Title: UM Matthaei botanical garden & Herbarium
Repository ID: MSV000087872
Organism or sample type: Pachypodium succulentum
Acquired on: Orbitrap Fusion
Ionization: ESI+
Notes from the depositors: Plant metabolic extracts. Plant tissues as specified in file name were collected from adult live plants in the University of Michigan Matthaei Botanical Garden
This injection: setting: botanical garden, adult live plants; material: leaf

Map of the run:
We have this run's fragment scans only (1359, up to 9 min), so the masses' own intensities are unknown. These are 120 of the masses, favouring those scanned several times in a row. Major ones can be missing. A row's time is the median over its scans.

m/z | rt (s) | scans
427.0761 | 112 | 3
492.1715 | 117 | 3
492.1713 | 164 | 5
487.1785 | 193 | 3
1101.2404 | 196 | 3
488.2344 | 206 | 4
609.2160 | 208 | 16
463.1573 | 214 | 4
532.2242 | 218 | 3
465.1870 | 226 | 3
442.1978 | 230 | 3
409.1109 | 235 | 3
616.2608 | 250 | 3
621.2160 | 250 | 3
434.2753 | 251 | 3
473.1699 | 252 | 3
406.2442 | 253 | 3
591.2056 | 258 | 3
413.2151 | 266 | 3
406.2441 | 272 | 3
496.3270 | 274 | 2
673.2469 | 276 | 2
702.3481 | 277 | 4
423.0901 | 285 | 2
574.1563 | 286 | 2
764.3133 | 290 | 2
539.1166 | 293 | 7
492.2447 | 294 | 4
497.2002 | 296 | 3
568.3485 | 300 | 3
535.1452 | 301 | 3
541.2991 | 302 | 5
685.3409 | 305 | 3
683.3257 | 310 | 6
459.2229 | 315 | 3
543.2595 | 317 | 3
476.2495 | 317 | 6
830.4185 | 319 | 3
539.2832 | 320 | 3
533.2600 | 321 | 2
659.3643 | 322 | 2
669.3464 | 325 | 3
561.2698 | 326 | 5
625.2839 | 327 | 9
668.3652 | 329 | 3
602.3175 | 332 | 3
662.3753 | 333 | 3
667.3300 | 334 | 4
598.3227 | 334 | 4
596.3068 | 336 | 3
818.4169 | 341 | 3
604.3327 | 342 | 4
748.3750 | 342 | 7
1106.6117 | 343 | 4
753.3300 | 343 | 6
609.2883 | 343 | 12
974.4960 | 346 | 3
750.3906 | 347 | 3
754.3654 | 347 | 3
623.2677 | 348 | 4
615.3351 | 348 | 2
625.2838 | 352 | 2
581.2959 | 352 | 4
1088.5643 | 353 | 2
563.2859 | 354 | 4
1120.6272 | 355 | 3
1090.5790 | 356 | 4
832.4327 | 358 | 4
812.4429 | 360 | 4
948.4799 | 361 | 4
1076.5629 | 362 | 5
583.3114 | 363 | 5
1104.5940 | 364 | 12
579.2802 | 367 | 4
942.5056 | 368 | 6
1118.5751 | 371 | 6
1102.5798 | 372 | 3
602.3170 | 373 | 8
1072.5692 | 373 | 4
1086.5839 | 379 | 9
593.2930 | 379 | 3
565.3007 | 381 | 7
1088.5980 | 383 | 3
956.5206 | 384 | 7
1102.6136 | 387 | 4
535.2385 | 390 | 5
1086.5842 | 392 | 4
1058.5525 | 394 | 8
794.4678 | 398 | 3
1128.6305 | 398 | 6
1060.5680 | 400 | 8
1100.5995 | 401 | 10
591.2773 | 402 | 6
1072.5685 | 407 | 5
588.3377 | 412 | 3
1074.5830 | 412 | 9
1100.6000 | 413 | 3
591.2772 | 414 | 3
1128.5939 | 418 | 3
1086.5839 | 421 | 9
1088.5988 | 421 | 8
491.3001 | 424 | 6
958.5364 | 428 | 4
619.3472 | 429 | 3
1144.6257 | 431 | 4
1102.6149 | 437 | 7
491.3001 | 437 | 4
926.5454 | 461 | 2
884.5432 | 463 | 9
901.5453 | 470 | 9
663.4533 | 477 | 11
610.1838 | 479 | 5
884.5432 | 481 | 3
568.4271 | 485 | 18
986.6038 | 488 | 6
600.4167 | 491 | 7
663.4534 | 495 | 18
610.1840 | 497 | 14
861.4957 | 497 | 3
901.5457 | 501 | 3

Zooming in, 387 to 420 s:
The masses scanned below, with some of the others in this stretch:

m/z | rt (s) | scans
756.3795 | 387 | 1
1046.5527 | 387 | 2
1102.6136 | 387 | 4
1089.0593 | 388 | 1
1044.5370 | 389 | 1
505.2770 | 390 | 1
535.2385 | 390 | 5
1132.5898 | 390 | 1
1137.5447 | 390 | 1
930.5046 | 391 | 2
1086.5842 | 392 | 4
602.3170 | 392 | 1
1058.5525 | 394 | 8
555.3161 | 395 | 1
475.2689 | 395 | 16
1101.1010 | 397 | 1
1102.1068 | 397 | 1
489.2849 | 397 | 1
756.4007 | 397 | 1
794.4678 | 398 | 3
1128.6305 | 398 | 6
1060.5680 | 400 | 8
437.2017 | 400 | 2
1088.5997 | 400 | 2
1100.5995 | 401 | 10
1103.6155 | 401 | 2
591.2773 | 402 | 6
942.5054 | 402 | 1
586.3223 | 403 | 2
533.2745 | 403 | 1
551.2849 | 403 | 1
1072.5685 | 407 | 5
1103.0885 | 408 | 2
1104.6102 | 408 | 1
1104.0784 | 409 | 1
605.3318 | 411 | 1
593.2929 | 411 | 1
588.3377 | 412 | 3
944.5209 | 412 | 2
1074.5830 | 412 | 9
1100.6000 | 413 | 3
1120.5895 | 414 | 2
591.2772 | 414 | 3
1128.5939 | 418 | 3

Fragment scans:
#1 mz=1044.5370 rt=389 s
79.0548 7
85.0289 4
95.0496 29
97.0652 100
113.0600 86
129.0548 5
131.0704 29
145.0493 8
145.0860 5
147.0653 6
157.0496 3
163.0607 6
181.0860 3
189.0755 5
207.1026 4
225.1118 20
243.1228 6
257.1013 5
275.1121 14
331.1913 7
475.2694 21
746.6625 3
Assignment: Likely formula C51H78O21 ([M+NH4]+, ion C51H82NO21+). (p = 0.99). Likely class: Organooxygen compounds.
Assigned peaks: 475.2694 = C27H39O7+ | 331.1913 = C20H27O4+ | 275.1121 = C12H19O7+ | 257.1013 = C12H17O6+ | 243.1228 = C12H19O5+ | 225.1118 = C12H17O4+ | 189.0755 = C8H13O5+ | 163.0607 = C6H11O5+ | 147.0653 = C6H11O4+ | 145.0860 = C7H13O3+ | 145.0493 = C6H9O4+ | 131.0704 = C6H11O3+ | 129.0548 = C6H9O3+ | 113.0600 = C6H9O2+ | 97.0652 = C6H9O+ | 95.0496 = C6H7O+ | 79.0548 = C6H7+
Ranked candidates for C51H78O21 [M+NH4]+: COC1CC(OC2CC3=CCC4C(=O)C(c5ccoc5C)CCC4C3(C)CC2O)OC(C)C1OC1CC(O)C(OC2CC(O)C(OC3CC(O)C(OC4OC(CO)C(O)C(O)C4O)C(C)O3)C(C)O2)C(C)O1 (in silico) 8% | COC1CC(OC2C(O)CC(OC3C(O)CC(OC4C(O)CC(OC5CC6=CCC7C(=O)C(c8ccoc8C)CCC7C6(C)CC5O)OC4C)OC3C)OC2C)OC(C)C1OC1OC(CO)C(O)C(O)C1O (in silico) 5% | none of these 87%

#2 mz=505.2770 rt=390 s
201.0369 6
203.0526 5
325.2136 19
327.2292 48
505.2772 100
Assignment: Neutral losses: C6H12O6 to 325.2136. Ranked ion formulas (unconfirmed): C26H42NaO8+ 0.33.

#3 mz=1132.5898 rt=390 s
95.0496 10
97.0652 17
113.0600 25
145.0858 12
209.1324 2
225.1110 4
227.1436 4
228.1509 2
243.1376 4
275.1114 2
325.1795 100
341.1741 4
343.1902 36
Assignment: Likely formula C55H86O23 ([M+NH4]+, ion C55H90NO23+). (p = 0.81).
Assigned peaks: 343.1902 = C21H27O4+ | 325.1795 = C21H25O3+ | 243.1376 = C16H19O2+ | 145.0858 = C7H13O3+ | 113.0600 = C6H9O2+ | 97.0652 = C6H9O+ | 95.0496 = C6H7O+
Ranked candidates for C55H86O23 [M+NH4]+: CC=C(C)C(=O)OC1C(OC(C)=O)C2C3(C)CCC(OC4CC(OC)C(OC5CC(OC)C(OC6OC(C)C(OC7OC(CO)C(O)C(O)C7O)C(OC)C6O)C(C)O5)C(C)O4)CC3=CCC2(O)C2(O)CCC(C(C)=O)C12C 35% | Alepposide A, COC1CC(OC2C(O)CC(OC3C(O)CC(OC4CCC5(C=O)C(CCC6C5CCC5(C)C(C7=CC(=O)OC7)CCC65O)C4)OC3C)OC2C)OC(C)C1OC1OC(C)C(OC2OC(CO)C(O)C(O)C2O)C(OC)C1O 4% | none of these 61%

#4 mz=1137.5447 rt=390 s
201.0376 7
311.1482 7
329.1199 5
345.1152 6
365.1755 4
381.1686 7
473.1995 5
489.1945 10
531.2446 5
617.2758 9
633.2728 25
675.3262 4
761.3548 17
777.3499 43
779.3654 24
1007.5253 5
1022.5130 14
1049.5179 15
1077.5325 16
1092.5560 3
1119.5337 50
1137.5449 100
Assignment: Elutes with scan 3, and together they fit one molecule, C55H86O23, as [M+NH4]+ there and [M+Na]+ here. The ion is then C55H86NaO23+.
Assigned peaks: 1137.5449 = C55H86NaO23+ precursor | 1119.5337 = C55H84NaO22+ | 1077.5325 = C55H81O21+ | 1022.5130 = C52H78O20+• | 1007.5253 = C52H79O19+ | 777.3499 = C34H58NaO18+ | 761.3548 = C34H58NaO17+ | 675.3262 = C32H51O15+ | 489.1945 = C20H34NaO12+ | 473.1995 = C20H34NaO11+ | 365.1755 = C23H25O4+ | 345.1152 = C13H22NaO9+ | 329.1199 = C13H22NaO8+ | 201.0376 = C6H10NaO6+

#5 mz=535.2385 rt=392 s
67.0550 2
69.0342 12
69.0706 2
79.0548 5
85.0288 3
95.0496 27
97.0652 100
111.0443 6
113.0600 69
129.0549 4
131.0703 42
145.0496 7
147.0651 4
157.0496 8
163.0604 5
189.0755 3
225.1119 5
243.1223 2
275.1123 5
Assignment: Ion formula probably C24H39O13+. (p = 0.80).
Assigned peaks: 275.1123 = C12H19O7+ | 225.1119 = C12H17O4+ | 163.0604 = C6H11O5+ | 157.0496 = C7H9O4+ | 147.0651 = C6H11O4+ | 145.0496 = C6H9O4+ | 131.0703 = C6H11O3+ | 113.0600 = C6H9O2+ | 111.0443 = C6H7O2+ | 97.0652 = C6H9O+ | 95.0496 = C6H7O+ | 79.0548 = C6H7+ | 69.0342 = C4H5O+

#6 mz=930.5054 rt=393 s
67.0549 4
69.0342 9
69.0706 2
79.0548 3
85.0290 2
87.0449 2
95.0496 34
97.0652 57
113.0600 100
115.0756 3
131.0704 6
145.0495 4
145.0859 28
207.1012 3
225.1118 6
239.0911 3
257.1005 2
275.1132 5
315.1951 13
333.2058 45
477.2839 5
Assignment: Likely formula C46H72O18 ([M+NH4]+, ion C46H76NO18+). (p = 0.99).
Assigned peaks: 477.2839 = C27H41O7+ | 333.2058 = C20H29O4+ | 315.1951 = C20H27O3+ | 275.1132 = C12H19O7+ | 225.1118 = C12H17O4+ | 145.0859 = C7H13O3+ | 145.0495 = C6H9O4+ | 131.0704 = C6H11O3+ | 113.0600 = C6H9O2+ | 97.0652 = C6H9O+ | 95.0496 = C6H7O+ | 69.0342 = C4H5O+ | 67.0549 = C5H7+

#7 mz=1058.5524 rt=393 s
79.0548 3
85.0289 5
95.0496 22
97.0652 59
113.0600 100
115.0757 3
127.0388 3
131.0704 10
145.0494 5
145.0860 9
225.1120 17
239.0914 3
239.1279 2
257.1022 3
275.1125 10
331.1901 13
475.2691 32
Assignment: Likely formula C52H80O21 ([M+NH4]+, ion C52H84NO21+). (p = 0.99). Likely class: Organooxygen compounds.
Assigned peaks: 475.2691 = C27H39O7+ | 331.1901 = C20H27O4+ | 275.1125 = C12H19O7+ | 225.1120 = C12H17O4+ | 145.0860 = C7H13O3+ | 145.0494 = C6H9O4+ | 131.0704 = C6H11O3+ | 113.0600 = C6H9O2+ | 97.0652 = C6H9O+ | 95.0496 = C6H7O+ | 85.0289 = C4H5O2+
Ranked candidates for C52H80O21 [M+NH4]+: COC1CC(OC2CC3=CCC4C(=O)C(c5ccoc5C)CCC4C3(C)CC2O)OC(C)C1OC1CC(O)C(OC2CC(O)C(OC3CC(OC)C(OC4OC(CO)C(O)C(O)C4O)C(C)O3)C(C)O2)C(C)O1 (in silico) 19% | none of these 81%

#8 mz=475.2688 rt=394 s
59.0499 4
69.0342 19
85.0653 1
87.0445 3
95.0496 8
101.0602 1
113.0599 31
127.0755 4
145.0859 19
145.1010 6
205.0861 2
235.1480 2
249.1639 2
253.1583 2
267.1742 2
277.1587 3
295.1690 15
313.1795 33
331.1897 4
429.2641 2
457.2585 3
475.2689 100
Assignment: Composition C27H39O7+; not identified further. (p = 0.99).
Assigned peaks: 475.2689 = C27H39O7+ precursor | 457.2585 = C27H37O6+ | 429.2641 = C26H37O5+ | 331.1897 = C20H27O4+ | 313.1795 = C20H25O3+ | 295.1690 = C20H23O2+ | 267.1742 = C19H23O+ | 253.1583 = C18H21O+ | 249.1639 = C19H21+ | 235.1480 = C18H19+ | 205.0861 = C12H13O3+ | 145.1010 = C11H13+ | 145.0859 = C7H13O3+ | 127.0755 = C7H11O2+ | 113.0599 = C6H9O2+ | 101.0602 = C5H9O2+ | 95.0496 = C6H7O+ | 87.0445 = C4H7O2+ | 85.0653 = C5H9O+ | 69.0342 = C4H5O+ | 59.0499 = C3H7O+

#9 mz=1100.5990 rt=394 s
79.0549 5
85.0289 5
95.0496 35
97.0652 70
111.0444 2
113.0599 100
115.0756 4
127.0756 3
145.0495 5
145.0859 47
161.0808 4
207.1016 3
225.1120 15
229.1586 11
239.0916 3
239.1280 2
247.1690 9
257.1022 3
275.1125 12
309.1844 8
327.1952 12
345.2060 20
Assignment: Likely formula C55H86O21 ([M+NH4]+, ion C55H90NO21+). (p = 0.99).
Assigned peaks: 345.2060 = C21H29O4+ | 327.1952 = C21H27O3+ | 309.1844 = C21H25O2+ | 275.1125 = C12H19O7+ | 247.1690 = C16H23O2+ | 229.1586 = C16H21O+ | 225.1120 = C12H17O4+ | 161.0808 = C7H13O4+ | 145.0859 = C7H13O3+ | 145.0495 = C6H9O4+ | 115.0756 = C6H11O2+ | 113.0599 = C6H9O2+ | 97.0652 = C6H9O+ | 95.0496 = C6H7O+ | 85.0289 = C4H5O2+ | 79.0549 = C6H7+
Ranked candidates for C55H86O21 [M+NH4]+: COC1CC(OC2CC3=CCC4C(=O)C(C)(c5ccoc5C)CCC4C3(C)CC2O)OC(C)C1OC1CC(OC)C(OC2CC(OC)C(OC3CC(OC)C(OC4OC(CO)C(O)C(O)C4O)C(C)O3)C(C)O2)C(C)O1 (in silico) 16% | COC1=C(OC2CC(OC)C(OC3CC(OC)C(OC4OC(C)C(OC5OC(CO)C(O)C(O)C5O)C(OC)C4O)C(C)O3)C(C)O2)C(C)OC(C2CCC3(C)C(=CCC4C3CCC3(C)C5C6COC5(C)OC43O6)C2)C1 12% | none of these 72%

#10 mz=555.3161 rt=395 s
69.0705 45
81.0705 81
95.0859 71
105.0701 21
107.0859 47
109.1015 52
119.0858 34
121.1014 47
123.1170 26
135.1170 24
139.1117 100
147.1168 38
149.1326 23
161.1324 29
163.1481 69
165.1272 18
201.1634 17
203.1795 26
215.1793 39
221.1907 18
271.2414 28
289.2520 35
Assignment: Composition C29H47O10+; not identified further. (p = 0.93). Likely class: Prenol lipids.
Assigned peaks: 289.2520 = C20H33O+ | 271.2414 = C20H31+ | 221.1907 = C15H25O+ | 215.1793 = C16H23+ | 203.1795 = C15H23+ | 201.1634 = C15H21+ | 165.1272 = C11H17O+ | 163.1481 = C12H19+ | 161.1324 = C12H17+ | 149.1326 = C11H17+ | 147.1168 = C11H15+ | 139.1117 = C9H15O+ | 135.1170 = C10H15+ | 123.1170 = C9H15+ | 121.1014 = C9H13+ | 119.0858 = C9H11+ | 109.1015 = C8H13+ | 107.0859 = C8H11+ | 105.0701 = C8H9+ | 95.0859 = C7H11+ | 81.0705 = C6H9+ | 69.0705 = C5H9+

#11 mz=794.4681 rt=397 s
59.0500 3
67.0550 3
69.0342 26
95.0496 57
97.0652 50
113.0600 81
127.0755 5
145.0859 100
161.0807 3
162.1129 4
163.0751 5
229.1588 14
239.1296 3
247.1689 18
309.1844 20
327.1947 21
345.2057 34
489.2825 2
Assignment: Likely formula C42H64O13 ([M+NH4]+, ion C42H68NO13+). (p = 0.99).
Assigned peaks: 345.2057 = C21H29O4+ | 327.1947 = C21H27O3+ | 309.1844 = C21H25O2+ | 247.1689 = C16H23O2+ | 229.1588 = C16H21O+ | 163.0751 = C10H11O2+ | 145.0859 = C7H13O3+ | 127.0755 = C7H11O2+ | 113.0600 = C6H9O2+ | 97.0652 = C6H9O+ | 95.0496 = C6H7O+ | 69.0342 = C4H5O+

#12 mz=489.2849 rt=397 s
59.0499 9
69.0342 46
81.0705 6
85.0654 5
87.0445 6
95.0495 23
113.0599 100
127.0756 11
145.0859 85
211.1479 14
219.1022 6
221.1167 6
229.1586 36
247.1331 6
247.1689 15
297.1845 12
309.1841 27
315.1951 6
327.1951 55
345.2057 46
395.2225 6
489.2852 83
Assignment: Composition C28H41O7+; not identified further. (p = 0.99).
Assigned peaks: 489.2852 = C28H41O7+ precursor | 395.2225 = C25H31O4+ | 345.2057 = C21H29O4+ | 327.1951 = C21H27O3+ | 315.1951 = C20H27O3+ | 309.1841 = C21H25O2+ | 297.1845 = C20H25O2+ | 247.1689 = C16H23O2+ | 247.1331 = C15H19O3+ | 229.1586 = C16H21O+ | 221.1167 = C13H17O3+ | 219.1022 = C13H15O3+ | 211.1479 = C16H19+ | 145.0859 = C7H13O3+ | 127.0756 = C7H11O2+ | 113.0599 = C6H9O2+ | 95.0495 = C6H7O+ | 87.0445 = C4H7O2+ | 85.0654 = C5H9O+ | 81.0705 = C6H9+ | 69.0342 = C4H5O+ | 59.0499 = C3H7O+

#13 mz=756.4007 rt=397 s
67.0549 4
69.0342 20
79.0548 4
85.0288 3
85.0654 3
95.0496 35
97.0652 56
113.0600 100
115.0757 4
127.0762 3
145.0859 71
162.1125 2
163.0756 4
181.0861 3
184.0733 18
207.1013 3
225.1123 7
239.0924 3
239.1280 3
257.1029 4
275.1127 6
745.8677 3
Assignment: Likely formula C34H58O17 ([M+NH4]+, ion C34H62NO17+). (p = 0.84). Likely class: Organooxygen compounds.
Assigned peaks: 275.1127 = C12H19O7+ | 225.1123 = C12H17O4+ | 163.0756 = C10H11O2+ | 145.0859 = C7H13O3+ | 113.0600 = C6H9O2+ | 97.0652 = C6H9O+ | 95.0496 = C6H7O+ | 79.0548 = C6H7+ | 69.0342 = C4H5O+

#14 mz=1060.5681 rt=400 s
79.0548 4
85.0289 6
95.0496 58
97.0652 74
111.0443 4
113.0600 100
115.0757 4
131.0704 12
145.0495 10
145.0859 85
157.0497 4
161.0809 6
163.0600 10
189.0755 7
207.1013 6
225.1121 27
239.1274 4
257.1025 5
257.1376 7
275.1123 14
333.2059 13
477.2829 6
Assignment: Likely formula C52H82O21 ([M+NH4]+, ion C52H86NO21+). (p = 0.99).
Assigned peaks: 477.2829 = C27H41O7+ | 333.2059 = C20H29O4+ | 275.1123 = C12H19O7+ | 257.1376 = C13H21O5+ | 257.1025 = C12H17O6+ | 225.1121 = C12H17O4+ | 207.1013 = C12H15O3+ | 189.0755 = C8H13O5+ | 163.0600 = C6H11O5+ | 161.0809 = C7H13O4+ | 157.0497 = C7H9O4+ | 145.0859 = C7H13O3+ | 145.0495 = C6H9O4+ | 131.0704 = C6H11O3+ | 113.0600 = C6H9O2+ | 111.0443 = C6H7O2+ | 97.0652 = C6H9O+ | 95.0496 = C6H7O+ | 85.0289 = C4H5O2+ | 79.0548 = C6H7+

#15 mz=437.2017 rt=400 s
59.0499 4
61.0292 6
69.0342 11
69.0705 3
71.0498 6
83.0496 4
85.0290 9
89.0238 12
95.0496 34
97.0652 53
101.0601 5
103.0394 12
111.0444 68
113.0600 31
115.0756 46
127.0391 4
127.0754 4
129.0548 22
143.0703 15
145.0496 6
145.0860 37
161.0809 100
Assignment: Ion formula probably C19H33O11+. (p = 0.81).
Assigned peaks: 161.0809 = C7H13O4+ | 145.0860 = C7H13O3+ | 145.0496 = C6H9O4+ | 143.0703 = C7H11O3+ | 129.0548 = C6H9O3+ | 127.0754 = C7H11O2+ | 127.0391 = C6H7O3+ | 115.0756 = C6H11O2+ | 113.0600 = C6H9O2+ | 111.0444 = C6H7O2+ | 103.0394 = C4H7O3+ | 101.0601 = C5H9O2+ | 97.0652 = C6H9O+ | 95.0496 = C6H7O+ | 89.0238 = C3H5O3+ | 85.0290 = C4H5O2+ | 83.0496 = C5H7O+ | 71.0498 = C4H7O+ | 69.0342 = C4H5O+ | 61.0292 = C2H5O2+

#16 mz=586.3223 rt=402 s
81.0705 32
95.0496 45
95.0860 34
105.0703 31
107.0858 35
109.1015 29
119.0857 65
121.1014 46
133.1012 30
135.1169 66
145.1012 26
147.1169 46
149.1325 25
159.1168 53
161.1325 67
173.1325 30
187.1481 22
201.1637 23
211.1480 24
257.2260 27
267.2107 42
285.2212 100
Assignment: Ion formula probably C29H48NO11+. (p = 0.65).
Assigned peaks: 285.2212 = C20H29O+ | 267.2107 = C20H27+ | 257.2260 = C19H29+ | 211.1480 = C16H19+ | 201.1637 = C15H21+ | 187.1481 = C14H19+ | 173.1325 = C13H17+ | 161.1325 = C12H17+ | 159.1168 = C12H15+ | 149.1325 = C11H17+ | 147.1169 = C11H15+ | 145.1012 = C11H13+ | 135.1169 = C10H15+ | 133.1012 = C10H13+ | 121.1014 = C9H13+ | 119.0857 = C9H11+ | 109.1015 = C8H13+ | 107.0858 = C8H11+ | 105.0703 = C8H9+ | 95.0860 = C7H11+ | 95.0496 = C6H7O+ | 81.0705 = C6H9+

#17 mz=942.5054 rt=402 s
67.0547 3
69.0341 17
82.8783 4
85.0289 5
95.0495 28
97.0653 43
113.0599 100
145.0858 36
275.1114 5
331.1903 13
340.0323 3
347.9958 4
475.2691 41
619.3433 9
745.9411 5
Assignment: Likely formula C47H72O18 ([M+NH4]+, ion C47H76NO18+). (p = 0.94).
Assigned peaks: 475.2691 = C27H39O7+ | 331.1903 = C20H27O4+ | 275.1114 = C12H19O7+ | 145.0858 = C7H13O3+ | 113.0599 = C6H9O2+ | 97.0653 = C6H9O+ | 95.0495 = C6H7O+ | 85.0289 = C4H5O2+ | 69.0341 = C4H5O+

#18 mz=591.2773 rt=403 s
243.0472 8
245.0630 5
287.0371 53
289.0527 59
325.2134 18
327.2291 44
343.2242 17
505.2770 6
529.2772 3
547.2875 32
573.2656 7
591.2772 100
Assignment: Likely formula C29H44O11 ([M+Na]+, ion C29H44NaO11+). (p = 0.98).
Assigned peaks: 591.2772 = C29H44NaO11+ precursor | 573.2656 = C29H42NaO10+ | 547.2875 = C28H44NaO9+ | 529.2772 = C28H42NaO8+ | 505.2770 = C26H42NaO8+ | 343.2242 = C20H32NaO3+ | 327.2291 = C20H32NaO2+ | 325.2134 = C20H30NaO2+ | 289.0527 = C9H14NaO9+ | 287.0371 = C9H12NaO9+ | 245.0630 = C8H14NaO7+ | 243.0472 = C8H12NaO7+

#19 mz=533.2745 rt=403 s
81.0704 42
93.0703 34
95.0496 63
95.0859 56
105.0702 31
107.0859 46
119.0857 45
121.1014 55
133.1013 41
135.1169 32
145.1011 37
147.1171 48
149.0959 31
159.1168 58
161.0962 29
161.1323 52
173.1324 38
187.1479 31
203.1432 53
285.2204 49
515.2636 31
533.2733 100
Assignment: Composition C29H41O9+; not identified further. (p = 0.99).
Assigned peaks: 533.2733 = C29H41O9+ precursor | 515.2636 = C29H39O8+ | 285.2204 = C20H29O+ | 203.1432 = C14H19O+ | 187.1479 = C14H19+ | 173.1324 = C13H17+ | 161.1323 = C12H17+ | 161.0962 = C11H13O+ | 159.1168 = C12H15+ | 149.0959 = C10H13O+ | 147.1171 = C11H15+ | 145.1011 = C11H13+ | 135.1169 = C10H15+ | 133.1013 = C10H13+ | 121.1014 = C9H13+ | 119.0857 = C9H11+ | 107.0859 = C8H11+ | 105.0702 = C8H9+ | 95.0859 = C7H11+ | 95.0496 = C6H7O+ | 93.0703 = C7H9+ | 81.0704 = C6H9+

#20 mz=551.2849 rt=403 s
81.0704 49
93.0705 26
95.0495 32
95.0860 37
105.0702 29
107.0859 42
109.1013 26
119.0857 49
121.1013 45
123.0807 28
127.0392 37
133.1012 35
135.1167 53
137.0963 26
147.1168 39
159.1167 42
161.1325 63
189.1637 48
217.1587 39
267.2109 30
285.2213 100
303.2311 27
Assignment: Composition C29H43O10+; not identified further. (p = 0.98).
Assigned peaks: 303.2311 = C20H31O2+ | 285.2213 = C20H29O+ | 267.2109 = C20H27+ | 217.1587 = C15H21O+ | 189.1637 = C14H21+ | 161.1325 = C12H17+ | 159.1167 = C12H15+ | 147.1168 = C11H15+ | 137.0963 = C9H13O+ | 135.1167 = C10H15+ | 133.1012 = C10H13+ | 127.0392 = C6H7O3+ | 123.0807 = C8H11O+ | 121.1013 = C9H13+ | 119.0857 = C9H11+ | 109.1013 = C8H13+ | 107.0859 = C8H11+ | 105.0702 = C8H9+ | 95.0860 = C7H11+ | 95.0495 = C6H7O+ | 93.0705 = C7H9+ | 81.0704 = C6H9+

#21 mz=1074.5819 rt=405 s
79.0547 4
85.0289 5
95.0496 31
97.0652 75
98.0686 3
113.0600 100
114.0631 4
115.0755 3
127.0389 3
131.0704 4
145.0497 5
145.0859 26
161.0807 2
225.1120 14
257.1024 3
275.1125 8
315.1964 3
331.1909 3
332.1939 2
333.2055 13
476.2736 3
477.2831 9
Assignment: Likely formula C53H84O21 ([M+NH4]+, ion C53H88NO21+). (p = 0.98). Likely class: Organooxygen compounds.
Assigned peaks: 477.2831 = C27H41O7+ | 333.2055 = C20H29O4+ | 275.1125 = C12H19O7+ | 225.1120 = C12H17O4+ | 145.0859 = C7H13O3+ | 145.0497 = C6H9O4+ | 113.0600 = C6H9O2+ | 97.0652 = C6H9O+ | 95.0496 = C6H7O+ | 85.0289 = C4H5O2+ | 79.0547 = C6H7+

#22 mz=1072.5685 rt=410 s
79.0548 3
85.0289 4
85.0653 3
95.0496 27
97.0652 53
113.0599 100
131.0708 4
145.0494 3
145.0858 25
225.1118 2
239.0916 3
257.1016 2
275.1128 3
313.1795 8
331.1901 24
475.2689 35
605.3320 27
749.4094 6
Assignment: Likely formula C53H82O21 ([M+NH4]+, ion C53H86NO21+). (p = 0.99). Likely class: Organooxygen compounds.
Assigned peaks: 749.4094 = C40H61O13+ | 605.3320 = C33H49O10+ | 475.2689 = C27H39O7+ | 331.1901 = C20H27O4+ | 313.1795 = C20H25O3+ | 145.0858 = C7H13O3+ | 113.0599 = C6H9O2+ | 97.0652 = C6H9O+ | 95.0496 = C6H7O+

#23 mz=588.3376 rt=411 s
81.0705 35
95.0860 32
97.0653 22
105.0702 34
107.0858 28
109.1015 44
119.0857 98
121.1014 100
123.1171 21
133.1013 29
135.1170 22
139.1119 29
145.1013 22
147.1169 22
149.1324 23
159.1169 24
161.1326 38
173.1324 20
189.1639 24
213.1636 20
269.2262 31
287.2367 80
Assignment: C29H46O11, [M+NH4]+: O(CC=C(C)CCC1C(=C)C(OC2OC(CO)C(O)C(O)C2O)CC2C(C)(C)C(O)CCC12C)C(=O)CC(=O)O or an isomer (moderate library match). Compound class: Lipids and lipid-like molecules > Prenol lipids.
Assigned peaks: 287.2367 = C20H31O+ | 269.2262 = C20H29+ | 213.1636 = C16H21+ | 189.1639 = C14H21+ | 173.1324 = C13H17+ | 161.1326 = C12H17+ | 159.1169 = C12H15+ | 149.1324 = C11H17+ | 147.1169 = C11H15+ | 145.1013 = C11H13+ | 135.1170 = C10H15+ | 133.1013 = C10H13+ | 123.1171 = C9H15+ | 121.1014 = C9H13+ | 119.0857 = C9H11+ | 109.1015 = C8H13+ | 107.0858 = C8H11+ | 105.0702 = C8H9+ | 95.0860 = C7H11+ | 81.0705 = C6H9+

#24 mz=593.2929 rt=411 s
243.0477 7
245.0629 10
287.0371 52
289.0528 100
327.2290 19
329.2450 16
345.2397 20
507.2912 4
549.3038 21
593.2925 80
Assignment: Comes out with scan 23, and together they fit one molecule, C29H46O11, as [M+NH4]+ there and [M+Na]+ here. The ion is then C29H46NaO11+.
Assigned peaks: 593.2925 = C29H46NaO11+ precursor | 549.3038 = C28H46NaO9+ | 345.2397 = C20H34NaO3+ | 329.2450 = C20H34NaO2+ | 327.2290 = C20H32NaO2+ | 289.0528 = C9H14NaO9+ | 287.0371 = C9H12NaO9+ | 245.0629 = C8H14NaO7+ | 243.0477 = C8H12NaO7+

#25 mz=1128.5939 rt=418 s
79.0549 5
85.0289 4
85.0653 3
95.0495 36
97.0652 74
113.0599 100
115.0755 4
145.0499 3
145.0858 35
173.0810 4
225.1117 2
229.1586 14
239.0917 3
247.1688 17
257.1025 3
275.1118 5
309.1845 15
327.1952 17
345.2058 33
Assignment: By mass alone: 113.0599 C6H9O2+, 97.0652 C6H9O+, 95.0495 C6H7O+.

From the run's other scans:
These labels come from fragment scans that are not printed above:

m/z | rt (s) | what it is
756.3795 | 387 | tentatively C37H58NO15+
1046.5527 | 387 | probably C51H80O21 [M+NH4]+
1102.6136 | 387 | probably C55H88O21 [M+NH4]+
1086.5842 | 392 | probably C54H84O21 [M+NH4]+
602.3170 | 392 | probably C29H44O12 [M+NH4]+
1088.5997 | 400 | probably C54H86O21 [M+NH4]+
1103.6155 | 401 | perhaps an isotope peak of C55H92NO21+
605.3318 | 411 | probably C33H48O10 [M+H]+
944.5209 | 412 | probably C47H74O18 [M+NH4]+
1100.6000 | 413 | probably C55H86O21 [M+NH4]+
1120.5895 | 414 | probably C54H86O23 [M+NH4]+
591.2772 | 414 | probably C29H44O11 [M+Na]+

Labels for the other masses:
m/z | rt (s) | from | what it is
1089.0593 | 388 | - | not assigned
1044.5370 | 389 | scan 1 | probably C51H78O21 [M+NH4]+
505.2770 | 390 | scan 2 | not assigned
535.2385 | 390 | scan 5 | tentatively C24H39O13+
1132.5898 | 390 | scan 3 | probably C55H86O23 [M+NH4]+
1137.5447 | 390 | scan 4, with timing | probably [M+Na]+ of the molecule that gives 1132.5898 (C55H86O23)
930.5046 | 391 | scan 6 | probably C46H72O18 [M+NH4]+
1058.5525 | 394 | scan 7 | probably C52H80O21 [M+NH4]+
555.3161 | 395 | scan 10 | C29H47O10+
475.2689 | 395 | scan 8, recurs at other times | C27H39O7+ (perhaps background, or a peak's tail)
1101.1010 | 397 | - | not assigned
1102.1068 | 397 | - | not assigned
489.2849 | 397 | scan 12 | C28H41O7+
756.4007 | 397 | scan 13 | probably C34H58O17 [M+NH4]+
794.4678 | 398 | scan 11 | probably C42H64O13 [M+NH4]+
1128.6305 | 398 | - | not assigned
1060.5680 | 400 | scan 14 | probably C52H82O21 [M+NH4]+
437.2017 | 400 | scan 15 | tentatively C19H33O11+
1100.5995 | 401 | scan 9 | probably C55H86O21 [M+NH4]+
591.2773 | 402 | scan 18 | probably C29H44O11 [M+Na]+
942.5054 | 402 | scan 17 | probably C47H72O18 [M+NH4]+
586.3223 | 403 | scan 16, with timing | probably [M+NH4]+ of the molecule that gives 591.2773 (C29H44O11)
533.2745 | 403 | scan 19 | C29H41O9+
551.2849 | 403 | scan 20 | C29H43O10+
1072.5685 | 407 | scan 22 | probably C53H82O21 [M+NH4]+
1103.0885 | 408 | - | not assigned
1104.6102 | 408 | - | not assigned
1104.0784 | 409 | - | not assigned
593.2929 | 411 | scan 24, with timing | probably [M+Na]+ of the molecule that gives 588.3377 (C29H46O11)
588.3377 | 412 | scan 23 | tentatively C=C1C(OC2OC(CO)C(O)C(O)C2O)CC2C(C)(C)C(O)CCC2(C)C1CCC(C)=CCOC(=O)CC(=O)O or an isomer, C29H46O11 [M+NH4]+
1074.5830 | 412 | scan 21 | probably C53H84O21 [M+NH4]+
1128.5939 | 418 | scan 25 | not assigned

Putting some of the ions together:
- At 390 s, 2 masses probably come from one molecule, C55H86O23: 1132.5898 [M+NH4]+ and 1137.5447 [M+Na]+.
- At 402 s, 2 masses probably come from one molecule, C29H44O11: 591.2773 [M+Na]+ and 586.3223 [M+NH4]+.
- At 412 s, 2 masses probably come from one molecule, tentatively C=C1C(OC2OC(CO)C(O)C(O)C2O)CC2C(C)(C)C(O)CCC2(C)C1CCC(C)=CCOC(=O)CC(=O)O or an isomer (C29H46O11): 588.3377 [M+NH4]+ and 593.2929 [M+Na]+.